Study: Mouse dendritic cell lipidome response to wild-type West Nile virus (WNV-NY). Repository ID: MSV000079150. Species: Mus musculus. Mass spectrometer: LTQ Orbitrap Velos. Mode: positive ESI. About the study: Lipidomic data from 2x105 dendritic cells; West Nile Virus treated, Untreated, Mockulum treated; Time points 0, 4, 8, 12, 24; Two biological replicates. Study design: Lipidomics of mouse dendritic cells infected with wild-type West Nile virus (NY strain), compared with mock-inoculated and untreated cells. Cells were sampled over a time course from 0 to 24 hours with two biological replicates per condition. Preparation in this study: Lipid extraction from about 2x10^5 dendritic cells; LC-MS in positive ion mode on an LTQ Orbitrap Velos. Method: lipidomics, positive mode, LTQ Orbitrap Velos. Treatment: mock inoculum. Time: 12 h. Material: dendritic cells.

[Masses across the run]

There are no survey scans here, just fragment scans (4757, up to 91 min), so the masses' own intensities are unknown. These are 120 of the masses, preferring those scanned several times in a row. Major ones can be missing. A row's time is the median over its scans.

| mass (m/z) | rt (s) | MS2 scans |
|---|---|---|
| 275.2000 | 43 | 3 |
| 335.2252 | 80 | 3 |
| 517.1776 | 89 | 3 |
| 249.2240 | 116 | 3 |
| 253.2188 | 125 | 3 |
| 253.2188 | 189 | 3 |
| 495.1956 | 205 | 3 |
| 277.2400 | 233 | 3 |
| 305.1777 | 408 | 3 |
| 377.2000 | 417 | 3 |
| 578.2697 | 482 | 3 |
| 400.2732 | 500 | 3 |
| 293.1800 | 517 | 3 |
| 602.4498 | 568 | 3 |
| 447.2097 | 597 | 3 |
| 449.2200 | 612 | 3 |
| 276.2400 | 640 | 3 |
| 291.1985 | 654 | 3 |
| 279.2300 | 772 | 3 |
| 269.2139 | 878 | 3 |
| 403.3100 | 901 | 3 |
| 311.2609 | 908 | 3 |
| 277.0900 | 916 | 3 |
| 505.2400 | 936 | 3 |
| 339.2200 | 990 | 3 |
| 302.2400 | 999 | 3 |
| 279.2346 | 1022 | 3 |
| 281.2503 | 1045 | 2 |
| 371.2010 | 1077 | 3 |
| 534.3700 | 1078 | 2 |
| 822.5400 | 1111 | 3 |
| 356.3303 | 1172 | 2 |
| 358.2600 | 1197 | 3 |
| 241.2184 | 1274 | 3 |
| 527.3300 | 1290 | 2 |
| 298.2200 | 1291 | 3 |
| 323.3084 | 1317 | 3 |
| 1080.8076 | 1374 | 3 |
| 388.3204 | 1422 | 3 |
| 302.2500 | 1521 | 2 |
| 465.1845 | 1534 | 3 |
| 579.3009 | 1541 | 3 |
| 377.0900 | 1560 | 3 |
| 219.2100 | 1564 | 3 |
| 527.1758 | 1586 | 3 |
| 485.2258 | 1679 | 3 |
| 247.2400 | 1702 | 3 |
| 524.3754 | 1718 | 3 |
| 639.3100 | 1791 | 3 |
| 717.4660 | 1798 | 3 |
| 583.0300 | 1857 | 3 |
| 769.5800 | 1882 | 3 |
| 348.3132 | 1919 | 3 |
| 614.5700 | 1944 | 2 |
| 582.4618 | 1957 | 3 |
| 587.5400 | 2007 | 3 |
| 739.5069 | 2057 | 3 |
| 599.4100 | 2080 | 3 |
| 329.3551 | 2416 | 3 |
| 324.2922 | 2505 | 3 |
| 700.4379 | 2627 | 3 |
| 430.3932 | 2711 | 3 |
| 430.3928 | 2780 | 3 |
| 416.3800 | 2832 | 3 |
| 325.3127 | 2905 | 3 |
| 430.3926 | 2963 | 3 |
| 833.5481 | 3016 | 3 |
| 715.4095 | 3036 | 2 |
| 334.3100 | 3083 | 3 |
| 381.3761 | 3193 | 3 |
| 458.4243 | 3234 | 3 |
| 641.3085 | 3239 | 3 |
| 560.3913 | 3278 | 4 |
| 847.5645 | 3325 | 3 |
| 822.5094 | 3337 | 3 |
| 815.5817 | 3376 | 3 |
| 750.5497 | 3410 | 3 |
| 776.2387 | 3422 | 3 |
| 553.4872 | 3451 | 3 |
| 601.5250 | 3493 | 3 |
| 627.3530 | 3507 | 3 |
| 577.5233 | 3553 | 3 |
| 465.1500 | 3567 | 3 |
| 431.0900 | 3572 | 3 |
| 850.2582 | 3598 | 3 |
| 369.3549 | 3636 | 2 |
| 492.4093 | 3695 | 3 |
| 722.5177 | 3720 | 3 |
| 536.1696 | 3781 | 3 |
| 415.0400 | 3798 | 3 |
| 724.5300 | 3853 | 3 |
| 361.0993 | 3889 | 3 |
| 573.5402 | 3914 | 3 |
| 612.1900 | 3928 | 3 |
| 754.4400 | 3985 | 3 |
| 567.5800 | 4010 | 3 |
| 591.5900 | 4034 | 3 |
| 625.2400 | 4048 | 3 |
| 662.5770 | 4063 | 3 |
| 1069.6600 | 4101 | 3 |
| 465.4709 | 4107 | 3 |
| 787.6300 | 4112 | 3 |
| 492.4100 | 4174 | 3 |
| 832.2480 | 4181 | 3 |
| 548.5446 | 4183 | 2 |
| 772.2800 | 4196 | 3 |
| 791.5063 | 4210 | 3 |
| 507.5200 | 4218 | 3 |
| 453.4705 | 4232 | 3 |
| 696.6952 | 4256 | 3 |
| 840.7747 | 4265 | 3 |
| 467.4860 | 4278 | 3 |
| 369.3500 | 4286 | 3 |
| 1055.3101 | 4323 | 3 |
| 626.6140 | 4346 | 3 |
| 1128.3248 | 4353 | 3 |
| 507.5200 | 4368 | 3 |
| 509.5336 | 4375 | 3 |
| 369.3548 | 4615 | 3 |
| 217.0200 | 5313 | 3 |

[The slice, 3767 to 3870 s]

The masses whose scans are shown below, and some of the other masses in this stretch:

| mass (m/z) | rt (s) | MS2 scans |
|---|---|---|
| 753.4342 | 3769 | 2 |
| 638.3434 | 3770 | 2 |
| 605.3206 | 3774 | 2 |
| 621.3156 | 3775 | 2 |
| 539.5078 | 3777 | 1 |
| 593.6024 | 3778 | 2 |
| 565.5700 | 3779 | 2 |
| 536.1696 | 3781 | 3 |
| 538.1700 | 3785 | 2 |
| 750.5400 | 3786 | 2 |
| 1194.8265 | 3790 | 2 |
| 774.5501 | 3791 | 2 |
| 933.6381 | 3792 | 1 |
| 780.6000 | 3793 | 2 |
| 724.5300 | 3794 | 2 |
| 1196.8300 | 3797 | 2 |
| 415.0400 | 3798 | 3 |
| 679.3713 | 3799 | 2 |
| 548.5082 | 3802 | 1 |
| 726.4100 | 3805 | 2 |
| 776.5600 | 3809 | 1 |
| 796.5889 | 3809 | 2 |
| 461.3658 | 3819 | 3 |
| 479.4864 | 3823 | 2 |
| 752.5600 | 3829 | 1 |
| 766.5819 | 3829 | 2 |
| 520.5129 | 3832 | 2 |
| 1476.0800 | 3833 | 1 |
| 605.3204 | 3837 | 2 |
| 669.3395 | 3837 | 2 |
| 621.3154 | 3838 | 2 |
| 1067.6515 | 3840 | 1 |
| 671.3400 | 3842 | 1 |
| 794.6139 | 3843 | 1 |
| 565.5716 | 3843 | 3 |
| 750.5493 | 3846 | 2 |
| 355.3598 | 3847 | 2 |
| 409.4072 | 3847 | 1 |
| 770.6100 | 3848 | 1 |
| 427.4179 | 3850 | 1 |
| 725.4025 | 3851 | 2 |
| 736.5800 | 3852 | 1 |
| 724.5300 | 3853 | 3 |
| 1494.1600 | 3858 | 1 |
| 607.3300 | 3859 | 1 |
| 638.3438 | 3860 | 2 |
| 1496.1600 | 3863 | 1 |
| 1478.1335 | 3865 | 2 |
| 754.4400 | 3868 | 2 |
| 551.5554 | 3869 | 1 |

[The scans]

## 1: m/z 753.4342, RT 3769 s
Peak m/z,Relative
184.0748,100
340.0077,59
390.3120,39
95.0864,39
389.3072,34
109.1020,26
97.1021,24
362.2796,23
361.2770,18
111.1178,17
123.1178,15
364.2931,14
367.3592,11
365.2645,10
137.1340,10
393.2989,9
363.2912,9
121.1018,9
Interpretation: Fragments with one fitting formula: 137.1340 C10H17+, 123.1178 C9H15+, 121.1018 C9H13+, 111.1178 C8H15+, 109.1020 C8H13+, 97.1021 C7H13+, 95.0864 C7H11+.

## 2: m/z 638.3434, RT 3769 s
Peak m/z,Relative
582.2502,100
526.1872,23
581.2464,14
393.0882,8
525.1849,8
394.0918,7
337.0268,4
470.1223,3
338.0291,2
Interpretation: Tentative composition C33H54NO7P2+. Another ion of the same compound would help confirm this. Some main peaks are unassigned, so the spectrum may be mixed.

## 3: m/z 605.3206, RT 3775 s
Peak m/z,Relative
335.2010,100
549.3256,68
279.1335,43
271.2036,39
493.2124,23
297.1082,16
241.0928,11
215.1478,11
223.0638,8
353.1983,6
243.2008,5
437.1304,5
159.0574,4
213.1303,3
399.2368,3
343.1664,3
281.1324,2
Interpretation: Ion formula C33H51O6P2+; adduct and structure open. A better scan would help confirm this.

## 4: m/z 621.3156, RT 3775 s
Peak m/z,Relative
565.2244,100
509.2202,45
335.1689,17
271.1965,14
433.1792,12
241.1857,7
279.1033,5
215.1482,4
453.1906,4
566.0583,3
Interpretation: Ion formula C33H51O7P2+; adduct and structure open. A better scan would help confirm this.

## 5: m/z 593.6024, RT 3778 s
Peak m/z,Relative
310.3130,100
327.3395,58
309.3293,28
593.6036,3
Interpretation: Likely CCCCCCCCCCCCCCCCCC(=O)NCCNC(=O)CCCCCCCCCCCCCCCCC or a close isomer (C38H76N2O2, [M+H]+). Class: Fatty Acyls.
Peak assignments: m/z 309.3293 C20H41N2+; m/z 310.3130 C20H40NO+; m/z 327.3395 C20H43N2O+; m/z 593.6036 precursor

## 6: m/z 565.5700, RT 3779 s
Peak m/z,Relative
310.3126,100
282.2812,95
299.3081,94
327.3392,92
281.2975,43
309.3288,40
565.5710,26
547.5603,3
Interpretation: Likely N-[2-(hexadecanoylamino)ethyl]octadecanamide, CCCCCCCCCCCCCCCCCC(=O)NCCNC(=O)CCCCCCCCCCCCCCC or a close isomer (C36H72N2O2, [M+H]+). Class: Fatty Acyls.
Peak assignments: m/z 281.2975 C18H37N2+; m/z 282.2812 C18H36NO+; m/z 299.3081 C18H39N2O+; m/z 309.3288 C20H41N2+; m/z 310.3126 C20H40NO+; m/z 327.3392 C20H43N2O+; m/z 565.5710 precursor

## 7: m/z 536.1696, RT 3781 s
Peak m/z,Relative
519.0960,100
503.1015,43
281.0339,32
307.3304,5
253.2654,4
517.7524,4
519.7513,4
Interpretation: Reads as siloxane background ion. A better scan would help confirm this.

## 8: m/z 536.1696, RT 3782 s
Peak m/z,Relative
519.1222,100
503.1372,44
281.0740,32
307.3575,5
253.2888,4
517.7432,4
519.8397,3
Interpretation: Reads as siloxane background ion. A better scan would help confirm this.

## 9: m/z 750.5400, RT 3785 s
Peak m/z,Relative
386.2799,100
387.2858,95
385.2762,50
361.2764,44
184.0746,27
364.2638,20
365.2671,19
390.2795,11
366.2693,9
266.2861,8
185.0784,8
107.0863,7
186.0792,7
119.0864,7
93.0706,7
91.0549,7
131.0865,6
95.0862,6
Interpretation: Fragments with one fitting formula: 131.0865 C10H11+, 119.0864 C9H11+, 107.0863 C8H11+, 95.0862 C7H11+, 93.0706 C7H9+, 91.0549 C7H7+.

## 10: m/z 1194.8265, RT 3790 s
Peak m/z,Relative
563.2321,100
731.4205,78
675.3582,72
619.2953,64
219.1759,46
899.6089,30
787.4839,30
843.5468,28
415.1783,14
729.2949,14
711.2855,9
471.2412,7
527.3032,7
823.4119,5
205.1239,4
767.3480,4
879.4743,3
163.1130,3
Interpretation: Tentative composition C73H112NO12+.
Peak assignments: m/z 205.1239 C13H17O2+; m/z 219.1759 C15H23O+; m/z 415.1783 C23H27O7+; m/z 471.2412 C27H35O7+; m/z 675.3582 C40H51O9+; m/z 729.2949 C41H45O12+; m/z 731.4205 C44H59O9+; m/z 787.4839 C48H67O9+; m/z 843.5468 C52H75O9+; m/z 899.6089 C56H83O9+

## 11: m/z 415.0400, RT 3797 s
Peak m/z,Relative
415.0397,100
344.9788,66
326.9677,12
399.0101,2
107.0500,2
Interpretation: Reads as inorganic or metal-containing ion. A better scan would help confirm this.

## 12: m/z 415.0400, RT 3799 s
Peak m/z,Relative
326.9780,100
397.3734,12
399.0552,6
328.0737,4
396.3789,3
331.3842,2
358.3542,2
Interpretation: Reads as inorganic or metal-containing ion. A better scan would help confirm this.

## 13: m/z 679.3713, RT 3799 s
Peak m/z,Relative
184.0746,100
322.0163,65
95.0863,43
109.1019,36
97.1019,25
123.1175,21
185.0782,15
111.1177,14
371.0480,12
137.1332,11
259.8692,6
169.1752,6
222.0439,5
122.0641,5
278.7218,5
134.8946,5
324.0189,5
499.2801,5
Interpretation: Fragments with one fitting formula: 137.1332 C10H17+, 123.1175 C9H15+, 111.1177 C8H15+, 109.1019 C8H13+, 97.1019 C7H13+, 95.0863 C7H11+.

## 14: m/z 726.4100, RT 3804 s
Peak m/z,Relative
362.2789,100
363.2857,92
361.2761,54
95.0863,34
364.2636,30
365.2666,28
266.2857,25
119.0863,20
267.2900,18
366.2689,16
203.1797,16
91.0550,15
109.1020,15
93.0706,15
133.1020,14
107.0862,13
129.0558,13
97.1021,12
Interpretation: Fragments with one fitting formula: 133.1020 C10H13+, 129.0558 C6H9O3+, 119.0863 C9H11+, 109.1020 C8H13+, 107.0862 C8H11+, 97.1021 C7H13+, 95.0863 C7H11+, 93.0706 C7H9+, 91.0550 C7H7+. Commonly read as 91.0550 (benzyl or tropylium), though other structures fit.

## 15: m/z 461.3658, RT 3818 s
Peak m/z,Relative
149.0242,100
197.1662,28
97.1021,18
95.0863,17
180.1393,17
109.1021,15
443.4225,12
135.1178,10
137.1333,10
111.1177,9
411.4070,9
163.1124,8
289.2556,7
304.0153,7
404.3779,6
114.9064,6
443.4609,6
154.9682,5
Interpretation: Tentative composition C29H49O4+.
Ranked candidates for C29H48O4 [M+H]+: 1-O-decyl 2-O-undecyl benzene-1,2-dicarboxylate, CCCCCCCCCCCOC(=O)c1ccccc1C(=O)OCCCCCCCCCC, p=13%; 1-O-decyl 2-O-(9-methyldecyl) benzene-1,2-dicarboxylate, CCCCCCCCCCOC(=O)c1ccccc1C(=O)OCCCCCCCCC(C)C, p=4%; something else, p=83%
Peak assignments: m/z 95.0863 C7H11+; m/z 97.1021 C7H13+; m/z 109.1021 C8H13+; m/z 111.1177 C8H15+; m/z 135.1178 C10H15+; m/z 137.1333 C10H17+; m/z 149.0242 C8H5O3+; m/z 163.1124 C11H15O+; m/z 289.2556 C20H33O+ (C9H16O3 lost)

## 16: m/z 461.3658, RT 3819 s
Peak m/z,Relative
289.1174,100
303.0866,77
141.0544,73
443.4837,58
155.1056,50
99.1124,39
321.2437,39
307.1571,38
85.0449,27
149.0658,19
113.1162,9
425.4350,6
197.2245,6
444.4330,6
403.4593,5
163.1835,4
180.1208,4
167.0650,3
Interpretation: Tentative composition C29H49O4+. A better scan would help confirm this. Some main peaks are unassigned, so the spectrum may be mixed.

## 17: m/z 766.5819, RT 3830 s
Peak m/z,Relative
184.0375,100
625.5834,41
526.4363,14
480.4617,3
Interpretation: Tentative composition C44H81NO7P+.
Peak assignments: m/z 184.0375 C4H11NO5P+

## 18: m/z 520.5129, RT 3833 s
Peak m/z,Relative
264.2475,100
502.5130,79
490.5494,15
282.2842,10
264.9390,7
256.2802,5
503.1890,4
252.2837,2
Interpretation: Reads as inorganic or metal-containing ion.

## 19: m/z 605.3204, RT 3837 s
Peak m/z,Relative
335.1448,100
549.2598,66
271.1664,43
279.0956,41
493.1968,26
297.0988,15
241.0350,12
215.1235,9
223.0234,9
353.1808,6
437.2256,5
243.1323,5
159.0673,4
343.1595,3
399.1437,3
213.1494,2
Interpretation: Ion formula C33H51O6P2+; adduct and structure open. A better scan would help confirm this. Some main peaks are unassigned, so the spectrum may be mixed.

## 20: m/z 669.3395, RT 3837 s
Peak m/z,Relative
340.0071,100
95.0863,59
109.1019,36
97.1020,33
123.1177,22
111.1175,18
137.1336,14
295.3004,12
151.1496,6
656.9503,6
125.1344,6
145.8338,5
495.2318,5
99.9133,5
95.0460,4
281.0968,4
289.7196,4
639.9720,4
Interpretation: Fragments with one fitting formula: 151.1496 C11H19+, 137.1336 C10H17+, 123.1177 C9H15+, 111.1175 C8H15+, 109.1019 C8H13+, 97.1020 C7H13+, 95.0863 C7H11+.

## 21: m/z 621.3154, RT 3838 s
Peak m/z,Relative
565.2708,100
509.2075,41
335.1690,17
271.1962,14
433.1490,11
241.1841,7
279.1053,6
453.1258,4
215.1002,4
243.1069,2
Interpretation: Ion formula C33H51O7P2+; adduct and structure open. A better scan would help confirm this. Some main peaks are unassigned, so the spectrum may be mixed.

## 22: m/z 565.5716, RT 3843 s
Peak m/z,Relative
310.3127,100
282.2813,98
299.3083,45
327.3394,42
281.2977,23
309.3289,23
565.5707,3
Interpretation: Likely N-[2-(hexadecanoylamino)ethyl]octadecanamide, CCCCCCCCCCCCCCCCCC(=O)NCCNC(=O)CCCCCCCCCCCCCCC or a close isomer (C36H72N2O2, [M+H]+). Class: Fatty Acyls.
Peak assignments: m/z 281.2977 C18H37N2+; m/z 282.2813 C18H36NO+; m/z 299.3083 C18H39N2O+; m/z 309.3289 C20H41N2+; m/z 310.3127 C20H40NO+; m/z 327.3394 C20H43N2O+; m/z 565.5707 precursor

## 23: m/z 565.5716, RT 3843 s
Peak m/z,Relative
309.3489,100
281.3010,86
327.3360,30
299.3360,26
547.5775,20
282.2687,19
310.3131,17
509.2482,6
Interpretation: Ion formula C36H73N2O2+; adduct and structure open. A better scan would help confirm this.

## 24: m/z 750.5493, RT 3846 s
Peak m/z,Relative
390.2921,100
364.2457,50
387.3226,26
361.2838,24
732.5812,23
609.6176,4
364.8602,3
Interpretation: Ion formula C43H77NO7P+; adduct and structure open. A better scan would help confirm this.

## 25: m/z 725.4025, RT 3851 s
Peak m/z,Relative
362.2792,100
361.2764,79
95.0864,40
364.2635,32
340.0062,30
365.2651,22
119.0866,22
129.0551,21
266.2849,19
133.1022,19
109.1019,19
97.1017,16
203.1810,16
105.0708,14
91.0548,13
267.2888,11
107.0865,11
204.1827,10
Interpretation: Fragments with one fitting formula: 133.1022 C10H13+, 119.0866 C9H11+, 109.1019 C8H13+, 107.0865 C8H11+, 105.0708 C8H9+, 97.1017 C7H13+, 95.0864 C7H11+, 91.0548 C7H7+.

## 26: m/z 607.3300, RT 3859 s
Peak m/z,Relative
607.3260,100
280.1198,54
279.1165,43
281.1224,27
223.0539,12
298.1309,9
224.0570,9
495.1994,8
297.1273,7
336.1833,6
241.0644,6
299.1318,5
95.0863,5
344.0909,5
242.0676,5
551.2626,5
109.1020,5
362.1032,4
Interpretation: Fragments with one fitting formula: 109.1020 C8H13+, 95.0863 C7H11+.

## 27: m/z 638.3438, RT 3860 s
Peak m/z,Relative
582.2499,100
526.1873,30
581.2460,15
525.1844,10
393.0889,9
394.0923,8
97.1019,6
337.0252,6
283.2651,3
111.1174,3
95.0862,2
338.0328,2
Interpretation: Tentative composition C33H54NO7P2+. Another ion of the same compound would help confirm this. Some main peaks are unassigned, so the spectrum may be mixed.

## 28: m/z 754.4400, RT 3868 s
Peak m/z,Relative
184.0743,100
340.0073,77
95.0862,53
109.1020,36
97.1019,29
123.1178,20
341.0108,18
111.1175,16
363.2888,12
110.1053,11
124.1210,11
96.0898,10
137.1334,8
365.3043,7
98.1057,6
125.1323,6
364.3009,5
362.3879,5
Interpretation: Candidate ion formulas, none certain: C37H65NNaO13+ 0.12. Fragments with one fitting formula: 137.1334 C10H17+, 123.1178 C9H15+, 111.1175 C8H15+, 109.1020 C8H13+, 97.1019 C7H13+, 95.0862 C7H11+.

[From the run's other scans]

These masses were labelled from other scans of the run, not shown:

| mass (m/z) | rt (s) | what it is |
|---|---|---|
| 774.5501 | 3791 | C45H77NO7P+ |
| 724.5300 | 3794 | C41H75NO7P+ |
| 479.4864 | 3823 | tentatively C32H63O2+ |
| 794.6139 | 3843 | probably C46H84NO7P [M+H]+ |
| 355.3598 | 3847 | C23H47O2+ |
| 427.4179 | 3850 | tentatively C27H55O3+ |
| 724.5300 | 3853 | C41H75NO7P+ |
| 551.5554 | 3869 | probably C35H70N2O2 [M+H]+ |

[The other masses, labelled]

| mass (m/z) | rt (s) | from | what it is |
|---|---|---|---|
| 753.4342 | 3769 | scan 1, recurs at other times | unknown (perhaps background, or a peak's tail) |
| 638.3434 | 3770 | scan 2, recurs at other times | tentatively C33H54NO7P2+ (the spectrum may be mixed) (perhaps background, or a peak's tail) |
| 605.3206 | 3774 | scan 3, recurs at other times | probably C33H51O6P2+ (perhaps background, or a peak's tail) |
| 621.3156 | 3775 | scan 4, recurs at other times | probably C33H51O7P2+ (perhaps background, or a peak's tail) |
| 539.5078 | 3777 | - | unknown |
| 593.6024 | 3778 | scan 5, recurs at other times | likely CCCCCCCCCCCCCCCCCC(=O)NCCNC(=O)CCCCCCCCCCCCCCCCC or an isomer, C38H76N2O2 [M+H]+, usually a lab contaminant (perhaps background, or a peak's tail) |
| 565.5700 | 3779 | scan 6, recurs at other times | likely N-[2-(hexadecanoylamino)ethyl]octadecanamide or an isomer, C36H72N2O2 [M+H]+, usually a lab contaminant (perhaps background, or a peak's tail) |
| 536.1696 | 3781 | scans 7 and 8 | probably a siloxane background ion |
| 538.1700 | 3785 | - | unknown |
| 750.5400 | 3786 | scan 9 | unknown |
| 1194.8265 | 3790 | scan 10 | tentatively C73H112NO12+ |
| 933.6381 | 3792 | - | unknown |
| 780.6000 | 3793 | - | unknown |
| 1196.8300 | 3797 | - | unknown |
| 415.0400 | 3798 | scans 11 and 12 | probably an inorganic or metal-containing ion |
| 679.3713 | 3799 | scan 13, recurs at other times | unknown (perhaps background, or a peak's tail) |
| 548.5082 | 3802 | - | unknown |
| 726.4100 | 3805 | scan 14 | unknown |
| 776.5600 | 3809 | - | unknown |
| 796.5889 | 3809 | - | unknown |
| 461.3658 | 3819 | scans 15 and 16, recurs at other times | tentatively C29H49O4+ (perhaps background, or a peak's tail) |
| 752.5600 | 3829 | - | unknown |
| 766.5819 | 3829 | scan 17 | tentatively C44H81NO7P+ |
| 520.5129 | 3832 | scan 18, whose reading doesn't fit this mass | unknown |
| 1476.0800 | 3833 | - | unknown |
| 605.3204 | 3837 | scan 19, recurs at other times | probably C33H51O6P2+ (the spectrum may be mixed) (perhaps background, or a peak's tail) |
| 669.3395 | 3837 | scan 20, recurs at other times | unknown (perhaps background, or a peak's tail) |
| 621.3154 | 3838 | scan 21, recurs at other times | probably C33H51O7P2+ (the spectrum may be mixed) (perhaps background, or a peak's tail) |
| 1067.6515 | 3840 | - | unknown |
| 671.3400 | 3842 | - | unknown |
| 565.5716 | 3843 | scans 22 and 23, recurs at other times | likely N-[2-(hexadecanoylamino)ethyl]octadecanamide or an isomer, C36H72N2O2 [M+H]+, usually a lab contaminant (perhaps background, or a peak's tail) |
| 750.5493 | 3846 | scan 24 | probably C43H77NO7P+ |
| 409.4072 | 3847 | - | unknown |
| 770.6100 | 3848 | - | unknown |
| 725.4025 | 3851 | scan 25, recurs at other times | unknown (perhaps background, or a peak's tail) |
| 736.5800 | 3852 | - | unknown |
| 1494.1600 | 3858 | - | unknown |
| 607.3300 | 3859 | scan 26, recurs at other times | unknown (perhaps background, or a peak's tail) |
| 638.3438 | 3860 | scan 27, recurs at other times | tentatively C33H54NO7P2+ (the spectrum may be mixed) (perhaps background, or a peak's tail) |
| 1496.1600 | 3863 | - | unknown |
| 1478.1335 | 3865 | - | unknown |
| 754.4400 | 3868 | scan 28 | unknown |